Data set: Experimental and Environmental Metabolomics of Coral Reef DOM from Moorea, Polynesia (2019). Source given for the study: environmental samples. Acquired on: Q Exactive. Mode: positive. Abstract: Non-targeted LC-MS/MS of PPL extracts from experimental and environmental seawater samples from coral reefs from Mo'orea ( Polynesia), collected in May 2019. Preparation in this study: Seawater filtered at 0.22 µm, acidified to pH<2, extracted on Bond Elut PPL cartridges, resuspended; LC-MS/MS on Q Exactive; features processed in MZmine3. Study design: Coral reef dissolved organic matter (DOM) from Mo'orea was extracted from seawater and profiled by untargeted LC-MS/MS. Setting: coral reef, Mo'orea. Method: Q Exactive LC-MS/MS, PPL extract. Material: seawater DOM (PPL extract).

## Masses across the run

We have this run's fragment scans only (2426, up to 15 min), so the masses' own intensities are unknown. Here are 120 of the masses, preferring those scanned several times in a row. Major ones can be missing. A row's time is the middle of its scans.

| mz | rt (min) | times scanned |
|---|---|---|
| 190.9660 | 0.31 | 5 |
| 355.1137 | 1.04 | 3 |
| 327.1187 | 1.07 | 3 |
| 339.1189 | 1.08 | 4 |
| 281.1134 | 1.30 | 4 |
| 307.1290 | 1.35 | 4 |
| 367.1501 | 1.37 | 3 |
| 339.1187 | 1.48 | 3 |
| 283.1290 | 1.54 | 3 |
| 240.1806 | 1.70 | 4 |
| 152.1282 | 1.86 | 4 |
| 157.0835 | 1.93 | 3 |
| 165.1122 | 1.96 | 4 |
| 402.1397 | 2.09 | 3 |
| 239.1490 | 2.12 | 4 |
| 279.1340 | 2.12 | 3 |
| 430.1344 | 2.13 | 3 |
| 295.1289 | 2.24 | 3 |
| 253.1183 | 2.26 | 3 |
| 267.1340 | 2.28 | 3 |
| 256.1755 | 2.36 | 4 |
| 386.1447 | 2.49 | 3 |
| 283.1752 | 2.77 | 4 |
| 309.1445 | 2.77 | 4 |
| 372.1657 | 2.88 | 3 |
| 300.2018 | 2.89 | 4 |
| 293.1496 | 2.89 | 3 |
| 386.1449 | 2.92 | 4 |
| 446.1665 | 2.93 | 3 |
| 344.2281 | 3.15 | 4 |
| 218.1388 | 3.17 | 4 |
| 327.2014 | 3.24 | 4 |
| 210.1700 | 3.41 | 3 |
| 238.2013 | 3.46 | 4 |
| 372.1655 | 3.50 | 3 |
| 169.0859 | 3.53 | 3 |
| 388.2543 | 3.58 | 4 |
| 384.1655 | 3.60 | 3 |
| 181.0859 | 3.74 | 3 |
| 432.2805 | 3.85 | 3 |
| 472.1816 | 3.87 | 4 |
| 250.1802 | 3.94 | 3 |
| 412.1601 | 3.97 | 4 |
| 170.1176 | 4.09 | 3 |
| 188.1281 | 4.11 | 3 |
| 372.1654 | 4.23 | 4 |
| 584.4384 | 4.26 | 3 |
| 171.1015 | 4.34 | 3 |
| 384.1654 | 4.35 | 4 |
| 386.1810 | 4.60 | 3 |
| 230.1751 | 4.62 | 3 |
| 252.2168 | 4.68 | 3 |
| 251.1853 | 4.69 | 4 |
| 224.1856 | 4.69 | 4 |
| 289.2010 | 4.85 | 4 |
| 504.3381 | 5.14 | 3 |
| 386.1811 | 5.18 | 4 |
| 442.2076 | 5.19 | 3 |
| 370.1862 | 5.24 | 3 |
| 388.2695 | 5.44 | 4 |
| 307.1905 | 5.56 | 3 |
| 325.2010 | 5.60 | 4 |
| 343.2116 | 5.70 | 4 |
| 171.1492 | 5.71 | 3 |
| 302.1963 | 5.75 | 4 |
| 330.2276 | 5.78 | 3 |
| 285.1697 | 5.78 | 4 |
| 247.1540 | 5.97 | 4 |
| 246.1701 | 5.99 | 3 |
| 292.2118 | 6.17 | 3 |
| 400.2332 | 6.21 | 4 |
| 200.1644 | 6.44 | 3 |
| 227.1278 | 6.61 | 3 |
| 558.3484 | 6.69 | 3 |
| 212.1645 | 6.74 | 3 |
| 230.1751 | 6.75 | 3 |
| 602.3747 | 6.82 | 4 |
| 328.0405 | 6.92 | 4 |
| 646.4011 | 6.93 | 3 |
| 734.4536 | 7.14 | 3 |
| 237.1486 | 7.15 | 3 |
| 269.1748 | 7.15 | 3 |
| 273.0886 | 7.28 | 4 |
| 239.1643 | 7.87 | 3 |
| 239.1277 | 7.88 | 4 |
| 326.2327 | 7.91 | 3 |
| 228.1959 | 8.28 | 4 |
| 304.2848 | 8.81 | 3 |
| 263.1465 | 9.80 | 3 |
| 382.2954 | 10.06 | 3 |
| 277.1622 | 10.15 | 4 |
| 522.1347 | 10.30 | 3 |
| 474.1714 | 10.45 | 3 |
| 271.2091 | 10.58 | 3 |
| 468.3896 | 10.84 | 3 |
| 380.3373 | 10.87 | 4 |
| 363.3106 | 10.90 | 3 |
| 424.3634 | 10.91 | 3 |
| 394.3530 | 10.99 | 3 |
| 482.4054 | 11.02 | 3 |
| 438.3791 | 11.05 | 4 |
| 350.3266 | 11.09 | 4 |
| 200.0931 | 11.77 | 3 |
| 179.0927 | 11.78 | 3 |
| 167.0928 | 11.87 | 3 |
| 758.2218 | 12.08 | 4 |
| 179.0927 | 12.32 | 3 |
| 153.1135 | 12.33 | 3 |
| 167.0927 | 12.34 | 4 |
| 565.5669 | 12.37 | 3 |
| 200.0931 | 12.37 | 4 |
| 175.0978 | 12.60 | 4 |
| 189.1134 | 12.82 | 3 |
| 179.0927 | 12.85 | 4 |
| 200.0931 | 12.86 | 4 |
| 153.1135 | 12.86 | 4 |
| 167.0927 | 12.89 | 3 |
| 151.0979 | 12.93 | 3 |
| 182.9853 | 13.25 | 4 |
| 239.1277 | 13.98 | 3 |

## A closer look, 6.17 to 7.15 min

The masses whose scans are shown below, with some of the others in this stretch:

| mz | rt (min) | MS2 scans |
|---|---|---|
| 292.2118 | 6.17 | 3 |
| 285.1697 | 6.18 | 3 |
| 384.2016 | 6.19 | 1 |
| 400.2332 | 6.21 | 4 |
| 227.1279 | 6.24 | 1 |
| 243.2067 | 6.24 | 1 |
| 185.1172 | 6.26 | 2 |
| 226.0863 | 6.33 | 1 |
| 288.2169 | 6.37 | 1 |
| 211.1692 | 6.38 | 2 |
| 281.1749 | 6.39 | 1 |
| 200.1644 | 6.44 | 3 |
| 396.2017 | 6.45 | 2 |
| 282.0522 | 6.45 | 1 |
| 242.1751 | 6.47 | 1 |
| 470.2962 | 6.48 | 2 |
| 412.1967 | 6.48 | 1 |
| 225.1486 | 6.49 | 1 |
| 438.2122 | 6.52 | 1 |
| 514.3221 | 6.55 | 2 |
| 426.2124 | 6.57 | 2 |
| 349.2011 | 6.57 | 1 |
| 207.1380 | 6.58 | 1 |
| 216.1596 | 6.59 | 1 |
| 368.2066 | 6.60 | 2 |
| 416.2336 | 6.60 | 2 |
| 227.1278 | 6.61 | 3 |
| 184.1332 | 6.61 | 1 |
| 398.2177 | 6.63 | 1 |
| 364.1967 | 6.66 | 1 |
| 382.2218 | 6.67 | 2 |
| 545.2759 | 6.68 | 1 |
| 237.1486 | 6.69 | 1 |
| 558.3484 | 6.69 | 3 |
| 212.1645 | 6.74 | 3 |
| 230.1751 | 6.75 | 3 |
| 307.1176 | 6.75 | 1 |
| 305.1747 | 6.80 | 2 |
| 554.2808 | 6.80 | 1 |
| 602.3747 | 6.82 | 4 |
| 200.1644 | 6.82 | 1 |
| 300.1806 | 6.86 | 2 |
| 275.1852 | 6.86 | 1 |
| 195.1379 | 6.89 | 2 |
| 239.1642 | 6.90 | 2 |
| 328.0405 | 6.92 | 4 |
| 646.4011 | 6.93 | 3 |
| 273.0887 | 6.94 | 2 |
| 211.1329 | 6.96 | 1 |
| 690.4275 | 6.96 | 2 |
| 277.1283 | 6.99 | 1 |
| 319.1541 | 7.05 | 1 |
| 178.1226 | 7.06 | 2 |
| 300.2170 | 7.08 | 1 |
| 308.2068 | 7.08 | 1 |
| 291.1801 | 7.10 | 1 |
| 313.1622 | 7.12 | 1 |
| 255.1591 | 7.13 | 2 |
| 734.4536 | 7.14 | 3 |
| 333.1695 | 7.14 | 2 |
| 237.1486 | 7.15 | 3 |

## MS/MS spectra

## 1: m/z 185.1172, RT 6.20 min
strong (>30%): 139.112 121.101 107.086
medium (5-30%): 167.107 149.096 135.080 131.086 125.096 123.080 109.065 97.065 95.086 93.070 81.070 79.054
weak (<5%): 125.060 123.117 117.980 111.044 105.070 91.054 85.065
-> Composition C10H17O3+; not identified further. (p = 1.00).
Peaks:
  167.107 C10H15O2+ (H2O lost)
  149.096 C10H13O+ (2 H2O lost)
  139.112 C9H15O+ (CH2O2 lost)
  135.080 C9H11O+
  131.086 C10H11+ (3 H2O lost)
  125.096 C8H13O+ (C2H4O2 lost)
  123.080 C8H11O+ (C2H6O2 lost)
  121.101 C9H13+ (CH2O2 + H2O lost)
  109.065 C7H9O+ (C3H8O2 lost)
  107.086 C8H11+ (C2H6O3 lost)
  97.065 C6H9O+ (C4H8O2 lost)
  95.086 C7H11+ (C3H6O3 lost)
  93.070 C7H9+ (C3H8O3 lost)
  81.070 C6H9+ (C4H8O3 lost)
  79.054 C6H7+ (C4H10O3 lost)

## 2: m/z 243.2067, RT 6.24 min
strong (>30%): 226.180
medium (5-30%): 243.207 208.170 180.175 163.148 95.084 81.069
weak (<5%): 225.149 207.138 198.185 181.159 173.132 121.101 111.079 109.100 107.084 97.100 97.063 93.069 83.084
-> Ion C13H27N2O2+, likely [M+H]+ of C13H26N2O2; structure open. (p = 0.89). Class: Fatty Acyls.
Structure candidates for C13H26N2O2 [M+H]+, most likely first:
  tridecanediamide, NC(=O)CCCCCCCCCCCC(N)=O (39%)
  none of these (61%)
Peaks:
  243.207 C13H27N2O2+ (precursor)
  226.180 C13H24NO2+ (NH3 lost)
  208.170 C13H22NO+ (H2O + NH3 lost)
  181.159 C12H21O+ (CH6N2O lost)
  180.175 C12H22N+ (CH5NO2 lost)
  163.148 C12H19+
  121.101 C9H13+

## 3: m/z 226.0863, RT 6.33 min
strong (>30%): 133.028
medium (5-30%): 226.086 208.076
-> Ion C14H12NO2+, likely [M+H]+ of C14H11NO2; structure open. (p = 0.97).
Peaks:
  226.086 C14H12NO2+ (precursor)
  208.076 C14H10NO+ (H2O lost)
  133.028 C8H5O2+ (C6H7N lost)

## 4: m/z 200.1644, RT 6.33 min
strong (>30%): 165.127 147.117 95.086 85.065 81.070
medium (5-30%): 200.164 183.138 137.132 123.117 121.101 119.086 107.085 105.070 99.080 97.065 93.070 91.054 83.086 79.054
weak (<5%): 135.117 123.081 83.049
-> Composition C11H22NO2+; not identified further. (p = 0.96).
Peaks:
  200.164 C11H22NO2+ (precursor)
  183.138 C11H19O2+ (NH3 lost)
  165.127 C11H17O+ (H2O + NH3 lost)
  147.117 C11H15+ (2 H2O + NH3 lost)
  137.132 C10H17+ (CH5NO2 lost)
  123.117 C9H15+ (C2H7NO2 lost)
  121.101 C9H13+
  119.086 C9H11+
  107.085 C8H11+
  105.070 C8H9+
  99.080 C6H11O+ (C5H11NO lost)
  97.065 C6H9O+ (C5H13NO lost)
  95.086 C7H11+ (C4H11NO2 lost)
  93.070 C7H9+
  91.054 C7H7+
  85.065 C5H9O+ (C6H13NO lost)
  83.086 C6H11+ (C5H11NO2 lost)
  81.070 C6H9+ (C5H13NO2 lost)
  79.054 C6H7+

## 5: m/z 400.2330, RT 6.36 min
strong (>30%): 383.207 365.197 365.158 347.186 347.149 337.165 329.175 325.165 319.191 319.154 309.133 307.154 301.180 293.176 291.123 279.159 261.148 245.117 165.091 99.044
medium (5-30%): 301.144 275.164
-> Ion C20H34NO7+, likely [M+NH4]+ of C20H30O7; structure open. (p = 0.92).
Peaks:
  383.207 C20H31O7+ (NH3 lost)
  365.197 C20H29O6+ (H2O + NH3 lost)
  347.186 C20H27O5+ (2 H2O + NH3 lost)
  337.165 C18H25O6+
  329.175 C20H25O4+
  325.165 C17H25O6+ (C3H9NO lost)
  319.191 C19H27O4+
  319.154 C18H23O5+
  307.154 C17H23O5+
  301.180 C19H25O3+
  301.144 C18H21O4+
  279.159 C16H23O4+ (C4H11NO3 lost)
  275.164 C17H23O3+
  165.091 C10H13O2+
  99.044 C5H7O2+

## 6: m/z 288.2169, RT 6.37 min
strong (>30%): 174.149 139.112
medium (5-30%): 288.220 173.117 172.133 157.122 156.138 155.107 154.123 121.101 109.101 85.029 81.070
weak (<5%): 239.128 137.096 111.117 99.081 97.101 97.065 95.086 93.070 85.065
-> Composition C15H30NO4+; not identified further. (p = 0.99).
Peaks:
  288.220 C15H30NO4+ (precursor)
  174.149 C9H20NO2+ (C6H10O2 lost)
  173.117 C9H17O3+ (C6H13NO lost)
  172.133 C9H18NO2+ (C6H12O2 lost)
  157.122 C9H17O2+ (C6H13NO2 lost)
  156.138 C9H18NO+ (C6H12O3 lost)
  155.107 C9H15O2+ (C6H15NO2 lost)
  154.123 C9H16NO+ (C6H14O3 lost)
  139.112 C9H15O+ (C6H15NO3 lost)
  137.096 C9H13O+
  121.101 C9H13+
  109.101 C8H13+ (C7H17NO4 lost)
  99.081 C6H11O+ (C9H19NO3 lost)
  97.101 C7H13+ (C8H17NO4 lost)
  97.065 C6H9O+ (C9H21NO3 lost)
  95.086 C7H11+ (C8H19NO4 lost)
  85.065 C5H9O+
  85.029 C4H5O2+
  81.070 C6H9+

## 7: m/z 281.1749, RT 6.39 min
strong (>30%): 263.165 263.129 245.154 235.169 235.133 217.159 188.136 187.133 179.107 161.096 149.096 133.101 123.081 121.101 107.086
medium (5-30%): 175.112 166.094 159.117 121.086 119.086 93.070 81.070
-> Composition C16H25O4+; not identified further. (p = 1.00).
Peaks:
  263.165 C16H23O3+ (H2O lost)
  245.154 C16H21O2+ (2 H2O lost)
  235.169 C15H23O2+ (CH2O2 lost)
  235.133 C14H19O3+ (C2H6O lost)
  217.159 C15H21O+ (CH2O2 + H2O lost)
  187.133 C10H19O3+ (C6H6O lost)
  179.107 C11H15O2+ (C5H10O2 lost)
  175.112 C12H15O+ (C4H10O3 lost)
  161.096 C11H13O+ (C5H12O3 lost)
  159.117 C12H15+ (C4H10O4 lost)
  149.096 C10H13O+ (C6H12O3 lost)
  133.101 C10H13+ (C6H12O4 lost)
  123.081 C8H11O+ (C8H14O3 lost)
  121.101 C9H13+ (C7H12O4 lost)
  121.086 C5H13O3+ (C11H12O lost)
  119.086 C9H11+ (C7H14O4 lost)
  107.086 C8H11+ (C8H14O4 lost)
  93.070 C7H9+ (C9H16O4 lost)
  81.070 C6H9+

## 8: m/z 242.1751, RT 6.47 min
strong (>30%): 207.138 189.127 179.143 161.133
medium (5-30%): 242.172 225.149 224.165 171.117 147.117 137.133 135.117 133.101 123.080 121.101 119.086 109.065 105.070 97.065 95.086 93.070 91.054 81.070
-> Composition C13H24NO3+; not identified further. (p = 0.99).
Peaks:
  225.149 C13H21O3+ (NH3 lost)
  224.165 C13H22NO2+ (H2O lost)
  207.138 C13H19O2+ (H2O + NH3 lost)
  189.127 C13H17O+ (2 H2O + NH3 lost)
  179.143 C12H19O+ (CH5NO2 lost)
  171.117 C13H15+
  161.133 C12H17+
  147.117 C11H15+
  137.133 C10H17+ (C3H7NO3 lost)
  135.117 C10H15+ (C3H9NO3 lost)
  133.101 C10H13+
  123.080 C8H11O+ (C5H13NO2 lost)
  121.101 C9H13+ (C4H11NO3 lost)
  119.086 C9H11+
  109.065 C7H9O+ (C6H15NO2 lost)
  105.070 C8H9+
  97.065 C6H9O+ (C7H15NO2 lost)
  95.086 C7H11+ (C6H13NO3 lost)
  93.070 C7H9+ (C6H15NO3 lost)
  91.054 C7H7+
  81.070 C6H9+ (C7H15NO3 lost)

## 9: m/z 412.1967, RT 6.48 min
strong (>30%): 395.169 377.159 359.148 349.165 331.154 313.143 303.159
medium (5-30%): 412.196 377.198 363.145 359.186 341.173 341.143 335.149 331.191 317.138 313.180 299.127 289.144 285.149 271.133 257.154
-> Ion C20H30NO8+, likely [M+NH4]+ of C20H26O8; structure open. (p = 0.94).
Peaks:
  412.196 C20H30NO8+ (precursor)
  395.169 C20H27O8+ (NH3 lost)
  377.159 C20H25O7+ (H2O + NH3 lost)
  359.148 C20H23O6+ (2 H2O + NH3 lost)
  349.165 C19H25O6+ (CH5NO2 lost)
  335.149 C18H23O6+ (C2H7NO2 lost)
  331.154 C19H23O5+
  317.138 C18H21O5+
  313.143 C19H21O4+
  303.159 C18H23O4+ (C2H7NO4 lost)
  299.127 C18H19O4+
  289.144 C17H21O4+ (C3H9NO4 lost)
  285.149 C18H21O3+
  271.133 C17H19O3+
  257.154 C17H21O2+ (C3H9NO6 lost)

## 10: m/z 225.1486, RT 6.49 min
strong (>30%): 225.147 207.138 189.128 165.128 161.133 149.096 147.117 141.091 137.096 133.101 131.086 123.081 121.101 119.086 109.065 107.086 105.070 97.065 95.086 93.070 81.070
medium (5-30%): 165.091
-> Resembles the [M+H]+ spectrum of 7-methylidene-10-oxo-4-propan-2-ylundec-5-enoic acid (C=C(C=CC(CCC(=O)O)C(C)C)CCC(C)=O, m/z 253.1798); the precursor differs by -C2H4. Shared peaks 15, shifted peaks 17. So [M+H]+ of C13H20O3. The formula is firmer than the structure.
Peaks:
  225.147 C13H21O3+ (precursor)
  207.138 C13H19O2+ (H2O lost)
  189.128 C13H17O+ (2 H2O lost)
  165.128 C11H17O+ (C2H4O2 lost)
  165.091 C10H13O2+ (C3H8O lost)
  161.133 C12H17+ (CH2O2 + H2O lost)
  149.096 C10H13O+ (C3H8O2 lost)
  147.117 C11H15+ (C2H6O3 lost)
  141.091 C8H13O2+ (C5H8O lost)
  137.096 C9H13O+ (C4H8O2 lost)
  133.101 C10H13+ (C3H8O3 lost)
  131.086 C10H11+
  123.081 C8H11O+ (C5H10O2 lost)
  121.101 C9H13+ (C4H8O3 lost)
  119.086 C9H11+ (C4H10O3 lost)
  109.065 C7H9O+ (C6H12O2 lost)
  107.086 C8H11+ (C5H10O3 lost)
  105.070 C8H9+ (C5H12O3 lost)
  97.065 C6H9O+ (C7H12O2 lost)
  95.086 C7H11+ (C6H10O3 lost)
  93.070 C7H9+ (C6H12O3 lost)
  81.070 C6H9+ (C7H12O3 lost)

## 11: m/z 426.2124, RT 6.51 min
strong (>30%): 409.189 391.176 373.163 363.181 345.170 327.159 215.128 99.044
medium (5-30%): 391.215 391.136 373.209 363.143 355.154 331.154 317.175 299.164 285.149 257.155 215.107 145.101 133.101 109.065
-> Composition C21H32NO8+; not identified further. (p = 1.00).
Peaks:
  391.176 C21H27O7+ (H2O + NH3 lost)
  373.209 C18H31NO7+•
  363.181 C20H27O6+ (CH5NO2 lost)
  355.154 C21H23O5+
  345.170 C20H25O5+
  331.154 C19H23O5+
  327.159 C20H23O4+
  317.175 C19H25O4+ (C2H7NO4 lost)
  299.164 C19H23O3+
  285.149 C18H21O3+
  257.155 C17H21O2+ (C4H11NO6 lost)
  215.128 C11H19O4+
  215.107 C14H15O2+
  145.101 C11H13+
  133.101 C10H13+
  109.065 C7H9O+
  99.044 C5H7O2+

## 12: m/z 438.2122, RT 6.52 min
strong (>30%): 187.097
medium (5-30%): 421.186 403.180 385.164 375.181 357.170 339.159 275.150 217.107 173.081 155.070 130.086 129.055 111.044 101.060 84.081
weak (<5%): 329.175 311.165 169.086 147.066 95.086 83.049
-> Ion C22H32NO8+, likely [M+NH4]+ of C22H28O8; structure open. (p = 0.91).
Peaks:
  421.186 C22H29O8+ (NH3 lost)
  385.164 C22H25O6+ (2 H2O + NH3 lost)
  375.181 C21H27O6+ (CH5NO2 lost)
  357.170 C21H25O5+
  339.159 C21H23O4+
  329.175 C20H25O4+ (C2H7NO4 lost)
  311.165 C20H23O3+
  275.150 C13H23O6+ (C9H9NO2 lost)
  217.107 C10H17O5+
  187.097 C9H15O4+
  173.081 C8H13O4+
  169.086 C9H13O3+
  155.070 C8H11O3+
  147.066 C6H11O4+
  129.055 C6H9O3+
  111.044 C6H7O2+
  101.060 C5H9O2+
  83.049 C5H7O+

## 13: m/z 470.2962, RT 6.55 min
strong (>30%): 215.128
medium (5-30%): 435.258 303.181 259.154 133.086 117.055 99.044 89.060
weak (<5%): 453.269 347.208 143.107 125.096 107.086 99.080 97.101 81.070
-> Ion C21H44NO10+, likely [M+NH4]+ of C21H40O10; structure open. (p = 0.95).
Peaks:
  435.258 C21H39O9+ (H2O + NH3 lost)
  215.128 C11H19O4+
  133.086 C6H13O3+
  125.096 C8H13O+
  117.055 C5H9O3+
  99.044 C5H7O2+
  97.101 C7H13+
  89.060 C4H9O2+

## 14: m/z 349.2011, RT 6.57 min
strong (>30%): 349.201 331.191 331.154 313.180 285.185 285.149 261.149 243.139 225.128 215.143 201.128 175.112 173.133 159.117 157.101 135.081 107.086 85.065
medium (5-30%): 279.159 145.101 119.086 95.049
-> Composition C20H29O5+; not identified further. (p = 1.00).
Peaks:
  349.201 C20H29O5+ (precursor)
  331.191 C20H27O4+ (H2O lost)
  313.180 C20H25O3+ (2 H2O lost)
  285.185 C19H25O2+ (CH2O2 + H2O lost)
  285.149 C18H21O3+
  279.159 C16H23O4+ (C4H6O lost)
  261.149 C16H21O3+ (C4H8O2 lost)
  243.139 C16H19O2+ (C4H10O3 lost)
  215.143 C15H19O+ (C5H10O4 lost)
  201.128 C14H17O+ (C6H12O4 lost)
  175.112 C12H15O+ (C8H14O4 lost)
  173.133 C13H17+ (C7H12O5 lost)
  159.117 C12H15+ (C8H14O5 lost)
  157.101 C12H13+ (C8H16O5 lost)
  145.101 C11H13+
  135.081 C9H11O+
  119.086 C9H11+
  107.086 C8H11+
  95.049 C6H7O+
  85.065 C5H9O+

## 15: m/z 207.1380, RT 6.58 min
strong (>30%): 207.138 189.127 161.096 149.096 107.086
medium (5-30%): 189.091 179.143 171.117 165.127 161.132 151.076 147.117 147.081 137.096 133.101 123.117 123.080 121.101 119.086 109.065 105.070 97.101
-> Composition C13H19O2+; not identified further. (p = 1.00).
Peaks:
  207.138 C13H19O2+ (precursor)
  189.127 C13H17O+ (H2O lost)
  179.143 C12H19O+ (CO lost)
  171.117 C13H15+ (2 H2O lost)
  165.127 C11H17O+ (C2H2O lost)
  161.132 C12H17+ (CH2O2 lost)
  161.096 C11H13O+ (C2H6O lost)
  151.076 C9H11O2+ (C4H8 lost)
  149.096 C10H13O+ (C3H6O lost)
  147.117 C11H15+ (C2H4O2 lost)
  147.081 C10H11O+ (C3H8O lost)
  137.096 C9H13O+ (C4H6O lost)
  133.101 C10H13+ (C3H6O2 lost)
  123.117 C9H15+ (C4H4O2 lost)
  123.080 C8H11O+ (C5H8O lost)
  121.101 C9H13+ (C4H6O2 lost)
  119.086 C9H11+ (C4H8O2 lost)
  109.065 C7H9O+ (C6H10O lost)
  107.086 C8H11+ (C5H8O2 lost)
  105.070 C8H9+ (C5H10O2 lost)
  97.101 C7H13+ (C6H6O2 lost)

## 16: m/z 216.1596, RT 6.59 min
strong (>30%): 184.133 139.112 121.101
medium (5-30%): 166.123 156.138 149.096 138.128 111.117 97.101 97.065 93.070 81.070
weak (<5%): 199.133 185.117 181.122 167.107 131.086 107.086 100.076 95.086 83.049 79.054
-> Ion C11H22NO3+, likely [M+H]+ of C11H21NO3; structure open. (p = 1.00).
Peaks:
  184.133 C10H18NO2+ (CH4O lost)
  166.123 C10H16NO+
  156.138 C9H18NO+ (C2H4O2 lost)
  149.096 C10H13O+
  139.112 C9H15O+ (C2H7NO2 lost)
  138.128 C9H16N+ (C2H6O3 lost)
  131.086 C10H11+
  121.101 C9H13+
  111.117 C8H15+ (C3H7NO3 lost)
  107.086 C8H11+
  97.101 C7H13+ (C4H9NO3 lost)
  97.065 C6H9O+ (C5H13NO2 lost)
  95.086 C7H11+ (C4H11NO3 lost)
  93.070 C7H9+
  81.070 C6H9+ (C5H13NO3 lost)

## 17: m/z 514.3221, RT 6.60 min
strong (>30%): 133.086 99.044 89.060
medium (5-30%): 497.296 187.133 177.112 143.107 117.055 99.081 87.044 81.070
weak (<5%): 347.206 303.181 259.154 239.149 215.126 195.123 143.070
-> Ion C23H48NO11+, likely [M+NH4]+ of C23H44O11; structure open. (p = 0.96).
Peaks:
  497.296 C23H45O11+ (NH3 lost)
  195.123 C8H19O5+
  187.133 C10H19O3+
  177.112 C8H17O4+
  143.107 C8H15O2+
  133.086 C6H13O3+
  117.055 C5H9O3+
  99.081 C6H11O+
  99.044 C5H7O2+
  89.060 C4H9O2+
  87.044 C4H7O2+
  81.070 C6H9+

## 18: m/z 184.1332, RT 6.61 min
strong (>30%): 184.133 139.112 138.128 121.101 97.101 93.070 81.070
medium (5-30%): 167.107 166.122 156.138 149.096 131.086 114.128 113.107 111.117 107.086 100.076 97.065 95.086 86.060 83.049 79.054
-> Level 3: related to the [M+H-H2O]+ ion of Sebacic acid, O=C(O)CCCCCCCCC(=O)O, with +HN -O (-0.9840 Da). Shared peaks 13, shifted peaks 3. That gives C10H18NO2+. The scaffold is a hypothesis.
Peaks:
  184.133 C10H18NO2+ (precursor)
  167.107 C10H15O2+ (NH3 lost)
  166.122 C10H16NO+ (H2O lost)
  156.138 C9H18NO+ (CO lost)
  149.096 C10H13O+ (H2O + NH3 lost)
  139.112 C9H15O+ (CH3NO lost)
  138.128 C9H16N+ (CH2O2 lost)
  131.086 C10H11+ (2 H2O + NH3 lost)
  121.101 C9H13+ (CH5NO2 lost)
  111.117 C8H15+ (C2H3NO2 lost)
  107.086 C8H11+ (C2H7NO2 lost)
  97.101 C7H13+ (C3H5NO2 lost)
  97.065 C6H9O+ (C4H9NO lost)
  95.086 C7H11+ (C3H7NO2 lost)
  93.070 C7H9+ (C3H9NO2 lost)
  83.049 C5H7O+ (C5H11NO lost)
  81.070 C6H9+ (C4H9NO2 lost)
  79.054 C6H7+ (C4H11NO2 lost)

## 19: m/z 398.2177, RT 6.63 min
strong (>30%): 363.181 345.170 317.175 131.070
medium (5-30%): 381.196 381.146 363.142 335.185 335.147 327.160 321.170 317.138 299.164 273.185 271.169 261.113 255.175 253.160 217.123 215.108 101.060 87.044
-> Ion C20H32NO7+, likely [M+NH4]+ of C20H28O7; structure open. (p = 0.97).
Peaks:
  363.181 C20H27O6+ (H2O + NH3 lost)
  345.170 C20H25O5+ (2 H2O + NH3 lost)
  335.185 C19H27O5+ (CH5NO2 lost)
  327.160 C20H23O4+
  321.170 C18H25O5+ (C2H7NO2 lost)
  317.175 C19H25O4+
  317.138 C18H21O5+
  299.164 C19H23O3+
  273.185 C18H25O2+ (C2H7NO5 lost)
  271.169 C18H23O2+
  255.175 C18H23O+
  217.123 C14H17O2+ (C6H15NO5 lost)
  131.070 C6H11O3+
  101.060 C5H9O2+
  87.044 C4H7O2+

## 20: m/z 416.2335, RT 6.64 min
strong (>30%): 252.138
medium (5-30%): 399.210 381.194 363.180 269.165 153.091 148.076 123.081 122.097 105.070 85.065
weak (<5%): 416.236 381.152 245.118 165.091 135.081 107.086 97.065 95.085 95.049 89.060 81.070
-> Ion C26H30N3O2+, likely [M+H]+ of C26H29N3O2; structure open. (p = 0.87).
Structure candidates for C26H29N3O2 [M+H]+, most likely first:
  Molleurea A, O=C(NCCc1ccccc1)NCCc1ccccc1C(=O)NCCc1ccccc1 (46%)
  NCCc1ccccc1C(=O)NCCc1ccccc1C(=O)NCCc1ccccc1 (in silico) (3%)
  NCc1ccccc1CC(=O)NCCc1ccccc1C(=O)NCCc1ccccc1 (in silico) (3%)
  none of these (48%)
Peaks:
  416.236 C26H30N3O2+ (precursor)
  269.165 C17H21N2O+ (C9H9NO lost)
  252.138 C17H18NO+ (C9H12N2O lost)
  165.091 C10H13O2+
  153.091 C9H13O2+
  148.076 C9H10NO+
  135.081 C9H11O+
  123.081 C8H11O+
  122.097 C8H12N+
  107.086 C8H11+
  105.070 C8H9+
  97.065 C6H9O+
  95.085 C7H11+
  95.049 C6H7O+
  85.065 C5H9O+
  81.070 C6H9+

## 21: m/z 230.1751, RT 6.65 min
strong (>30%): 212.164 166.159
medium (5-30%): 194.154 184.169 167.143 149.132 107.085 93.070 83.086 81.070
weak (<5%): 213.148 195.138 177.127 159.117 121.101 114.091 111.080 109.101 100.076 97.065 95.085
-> Ion C12H24NO3+, likely [M+H]+ of C12H23NO3; structure open. (p = 0.98).
Structure candidates for C12H23NO3 [M+H]+, most likely first:
  12-amino-12-oxododecanoic acid, NC(=O)CCCCCCCCCCC(=O)O (in silico) (21%)
  none of these (79%)
Peaks:
  212.164 C12H22NO2+ (H2O lost)
  194.154 C12H20NO+ (2 H2O lost)
  184.169 C11H22NO+ (CH2O2 lost)
  167.143 C11H19O+ (CH5NO2 lost)
  166.159 C11H20N+ (CH2O2 + H2O lost)
  159.117 C12H15+
  149.132 C11H17+
  121.101 C9H13+
  111.080 C7H11O+ (C5H13NO2 lost)
  107.085 C8H11+
  93.070 C7H9+
  83.086 C6H11+ (C6H13NO3 lost)
  81.070 C6H9+ (C6H15NO3 lost)

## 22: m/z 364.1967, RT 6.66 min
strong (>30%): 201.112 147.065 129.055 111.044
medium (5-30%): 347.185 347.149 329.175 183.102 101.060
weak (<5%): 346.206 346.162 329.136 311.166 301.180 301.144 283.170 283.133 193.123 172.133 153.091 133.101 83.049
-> Ion C16H30NO8+, likely [M+NH4]+ of C16H26O8; structure open. (p = 0.98).
Structure candidates for C16H26O8 [M+NH4]+, most likely first:
  6-[4-(5-carboxypentanoyloxy)butoxy]-6-oxohexanoic acid, O=C(O)CCCCC(=O)OCCCCOC(=O)CCCCC(=O)O (37%)
  6-[3-(5-carboxypentanoyloxy)butoxy]-6-oxohexanoic acid, CC(CCOC(=O)CCCCC(=O)O)OC(=O)CCCCC(=O)O (10%)
  none of these (53%)
Peaks:
  201.112 C10H17O4+ (C6H13NO4 lost)
  183.102 C10H15O3+ (C6H15NO5 lost)
  147.065 C6H11O4+
  129.055 C6H9O3+
  111.044 C6H7O2+
  101.060 C5H9O2+
  83.049 C5H7O+

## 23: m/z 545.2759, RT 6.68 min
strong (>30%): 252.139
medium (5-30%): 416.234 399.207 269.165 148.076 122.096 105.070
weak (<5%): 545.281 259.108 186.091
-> Best ion formula, uncertain: C31H37N4O5+. (p = 0.71).
Structure candidates for C31H36N4O5 [M+H]+, most likely first:
  CC(C)Cc1cc(C(=O)N2CC3NC(=O)CN(C4CC4)Cc4cccc(c4)Oc4cccc(c4)COC3C2)on1 (10%)
  none of these (90%)
Peaks:
  545.281 C31H37N4O5+ (precursor)
  416.234 C26H30N3O2+ (C5H7NO3 lost)
  399.207 C26H27N2O2+ (C5H10N2O3 lost)
  269.165 C17H21N2O+
  252.139 C17H18NO+
  186.091 C12H12NO+
  148.076 C9H10NO+
  122.096 C8H12N+
  105.070 C8H9+

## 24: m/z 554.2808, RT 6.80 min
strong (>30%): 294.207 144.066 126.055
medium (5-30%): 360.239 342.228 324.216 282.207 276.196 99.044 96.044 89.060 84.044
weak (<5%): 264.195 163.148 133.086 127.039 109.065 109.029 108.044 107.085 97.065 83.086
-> Ion C24H44NO13+, likely [M+H]+ of C24H43NO13; structure open. (p = 0.86).
Peaks:
  360.239 C18H34NO6+ (C6H10O7 lost)
  342.228 C18H32NO5+
  324.216 C18H30NO4+
  294.207 C17H28NO3+
  282.207 C16H28NO3+
  276.196 C17H26NO2+
  264.195 C16H26NO2+
  144.066 C6H10NO3+
  126.055 C6H8NO2+
  109.029 C6H5O2+
  99.044 C5H7O2+
  96.044 C5H6NO+
  89.060 C4H9O2+
  84.044 C4H6NO+

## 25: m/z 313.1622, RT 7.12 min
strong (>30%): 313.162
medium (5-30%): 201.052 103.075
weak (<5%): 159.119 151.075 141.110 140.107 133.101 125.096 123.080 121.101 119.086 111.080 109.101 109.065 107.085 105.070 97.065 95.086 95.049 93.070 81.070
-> Ion C14H26NaO6+, likely [M+Na]+ of C14H26O6; structure open. This ion alone may not settle the call. (p = 0.93).
Peaks:
  313.162 C14H26NaO6+ (precursor)
  151.075 C9H11O2+
  133.101 C10H13+
  125.096 C8H13O+ (C6H13NaO5 lost)
  123.080 C8H11O+
  121.101 C9H13+
  119.086 C9H11+
  111.080 C7H11O+
  109.101 C8H13+
  109.065 C7H9O+
  107.085 C8H11+
  105.070 C8H9+
  103.075 C5H11O2+
  97.065 C6H9O+
  95.086 C7H11+
  95.049 C6H7O+
  93.070 C7H9+
  81.070 C6H9+

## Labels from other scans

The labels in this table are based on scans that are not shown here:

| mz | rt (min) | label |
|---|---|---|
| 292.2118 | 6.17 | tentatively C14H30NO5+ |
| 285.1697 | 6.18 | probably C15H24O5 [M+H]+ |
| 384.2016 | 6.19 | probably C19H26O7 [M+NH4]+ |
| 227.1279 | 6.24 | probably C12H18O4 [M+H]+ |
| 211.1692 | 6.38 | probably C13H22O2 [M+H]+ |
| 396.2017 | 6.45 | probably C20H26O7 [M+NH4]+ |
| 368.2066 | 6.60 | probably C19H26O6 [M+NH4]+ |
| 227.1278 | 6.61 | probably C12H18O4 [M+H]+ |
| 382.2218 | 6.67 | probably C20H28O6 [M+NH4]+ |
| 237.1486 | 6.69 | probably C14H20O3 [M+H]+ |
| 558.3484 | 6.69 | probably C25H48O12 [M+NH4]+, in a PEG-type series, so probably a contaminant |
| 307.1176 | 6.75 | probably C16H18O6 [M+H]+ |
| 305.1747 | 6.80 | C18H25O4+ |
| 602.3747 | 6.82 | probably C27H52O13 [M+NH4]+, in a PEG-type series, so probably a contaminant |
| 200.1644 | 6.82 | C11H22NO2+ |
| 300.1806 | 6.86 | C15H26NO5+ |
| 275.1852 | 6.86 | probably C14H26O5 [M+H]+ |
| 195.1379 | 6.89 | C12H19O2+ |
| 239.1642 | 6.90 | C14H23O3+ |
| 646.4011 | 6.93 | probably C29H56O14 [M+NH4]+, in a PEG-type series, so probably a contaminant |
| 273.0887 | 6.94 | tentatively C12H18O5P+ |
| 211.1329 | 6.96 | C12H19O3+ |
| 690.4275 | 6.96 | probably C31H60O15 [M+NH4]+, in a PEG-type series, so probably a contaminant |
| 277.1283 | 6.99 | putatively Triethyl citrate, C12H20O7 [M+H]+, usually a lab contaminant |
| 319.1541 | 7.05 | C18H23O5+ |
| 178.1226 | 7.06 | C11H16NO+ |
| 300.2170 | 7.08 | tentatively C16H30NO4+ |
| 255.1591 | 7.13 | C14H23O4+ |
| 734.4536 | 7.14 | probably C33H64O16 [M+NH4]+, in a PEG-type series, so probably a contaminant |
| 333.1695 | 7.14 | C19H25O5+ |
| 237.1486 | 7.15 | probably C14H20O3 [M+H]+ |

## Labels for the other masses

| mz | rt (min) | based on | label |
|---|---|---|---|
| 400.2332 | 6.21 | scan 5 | probably C20H30O7 [M+NH4]+ |
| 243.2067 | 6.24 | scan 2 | probably C13H26N2O2 [M+H]+ |
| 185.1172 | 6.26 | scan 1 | C10H17O3+ |
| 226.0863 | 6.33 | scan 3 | probably C14H11NO2 [M+H]+ |
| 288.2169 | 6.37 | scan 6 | C15H30NO4+ |
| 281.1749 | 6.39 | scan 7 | C16H25O4+ |
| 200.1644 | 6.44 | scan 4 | C11H22NO2+ |
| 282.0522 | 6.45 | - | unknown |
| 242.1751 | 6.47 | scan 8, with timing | probably [M+NH4]+ of the molecule that gives 225.1486 (C13H20O3) |
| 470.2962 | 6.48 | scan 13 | probably C21H40O10 [M+NH4]+, in a PEG-type series, so probably a contaminant |
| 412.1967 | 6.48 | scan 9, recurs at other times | probably C20H26O8 [M+NH4]+ (perhaps background, or a peak's tail) |
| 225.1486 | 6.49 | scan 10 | probably C13H20O3 [M+H]+ |
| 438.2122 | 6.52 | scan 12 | probably C22H28O8 [M+NH4]+ |
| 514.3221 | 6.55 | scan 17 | probably C23H44O11 [M+NH4]+, in a PEG-type series, so probably a contaminant |
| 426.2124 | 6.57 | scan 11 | C21H32NO8+ |
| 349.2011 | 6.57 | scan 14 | C20H29O5+ |
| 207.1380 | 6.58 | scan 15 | C13H19O2+ |
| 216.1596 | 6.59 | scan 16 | probably C11H21NO3 [M+H]+ |
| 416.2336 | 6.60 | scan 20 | probably C26H29N3O2 [M+H]+ |
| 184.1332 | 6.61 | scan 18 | C10H18NO2+ |
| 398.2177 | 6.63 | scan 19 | probably C20H28O7 [M+NH4]+ |
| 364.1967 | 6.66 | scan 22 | probably C16H26O8 [M+NH4]+ |
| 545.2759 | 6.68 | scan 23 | tentatively C31H37N4O5+ |
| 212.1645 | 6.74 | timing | probably [M+H-H2O]+ of the molecule that gives 230.1751 (C12H23NO3) |
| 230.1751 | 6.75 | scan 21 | probably C12H23NO3 [M+H]+ |
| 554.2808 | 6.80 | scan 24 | probably C24H43NO13 [M+H]+ |
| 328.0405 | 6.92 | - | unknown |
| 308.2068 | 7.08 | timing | probably [M+NH4]+ of the molecule that gives 313.1622 (C14H26O6) |
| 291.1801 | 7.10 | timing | probably [M+H]+ of the molecule that gives 313.1622 (C14H26O6) |
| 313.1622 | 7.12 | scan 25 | probably C14H26O6 [M+Na]+ |

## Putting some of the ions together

- At 6.49 min, 2 masses probably come from one molecule, C13H20O3: 225.1486 [M+H]+ and 242.1751 [M+NH4]+.
- At 6.75 min, 2 masses probably come from one molecule, C12H23NO3: 230.1751 [M+H]+ and 212.1645 [M+H-H2O]+.
- At 7.12 min, 3 masses probably come from one molecule, C14H26O6: 313.1622 [M+Na]+, 291.1801 [M+H]+ and 308.2068 [M+NH4]+.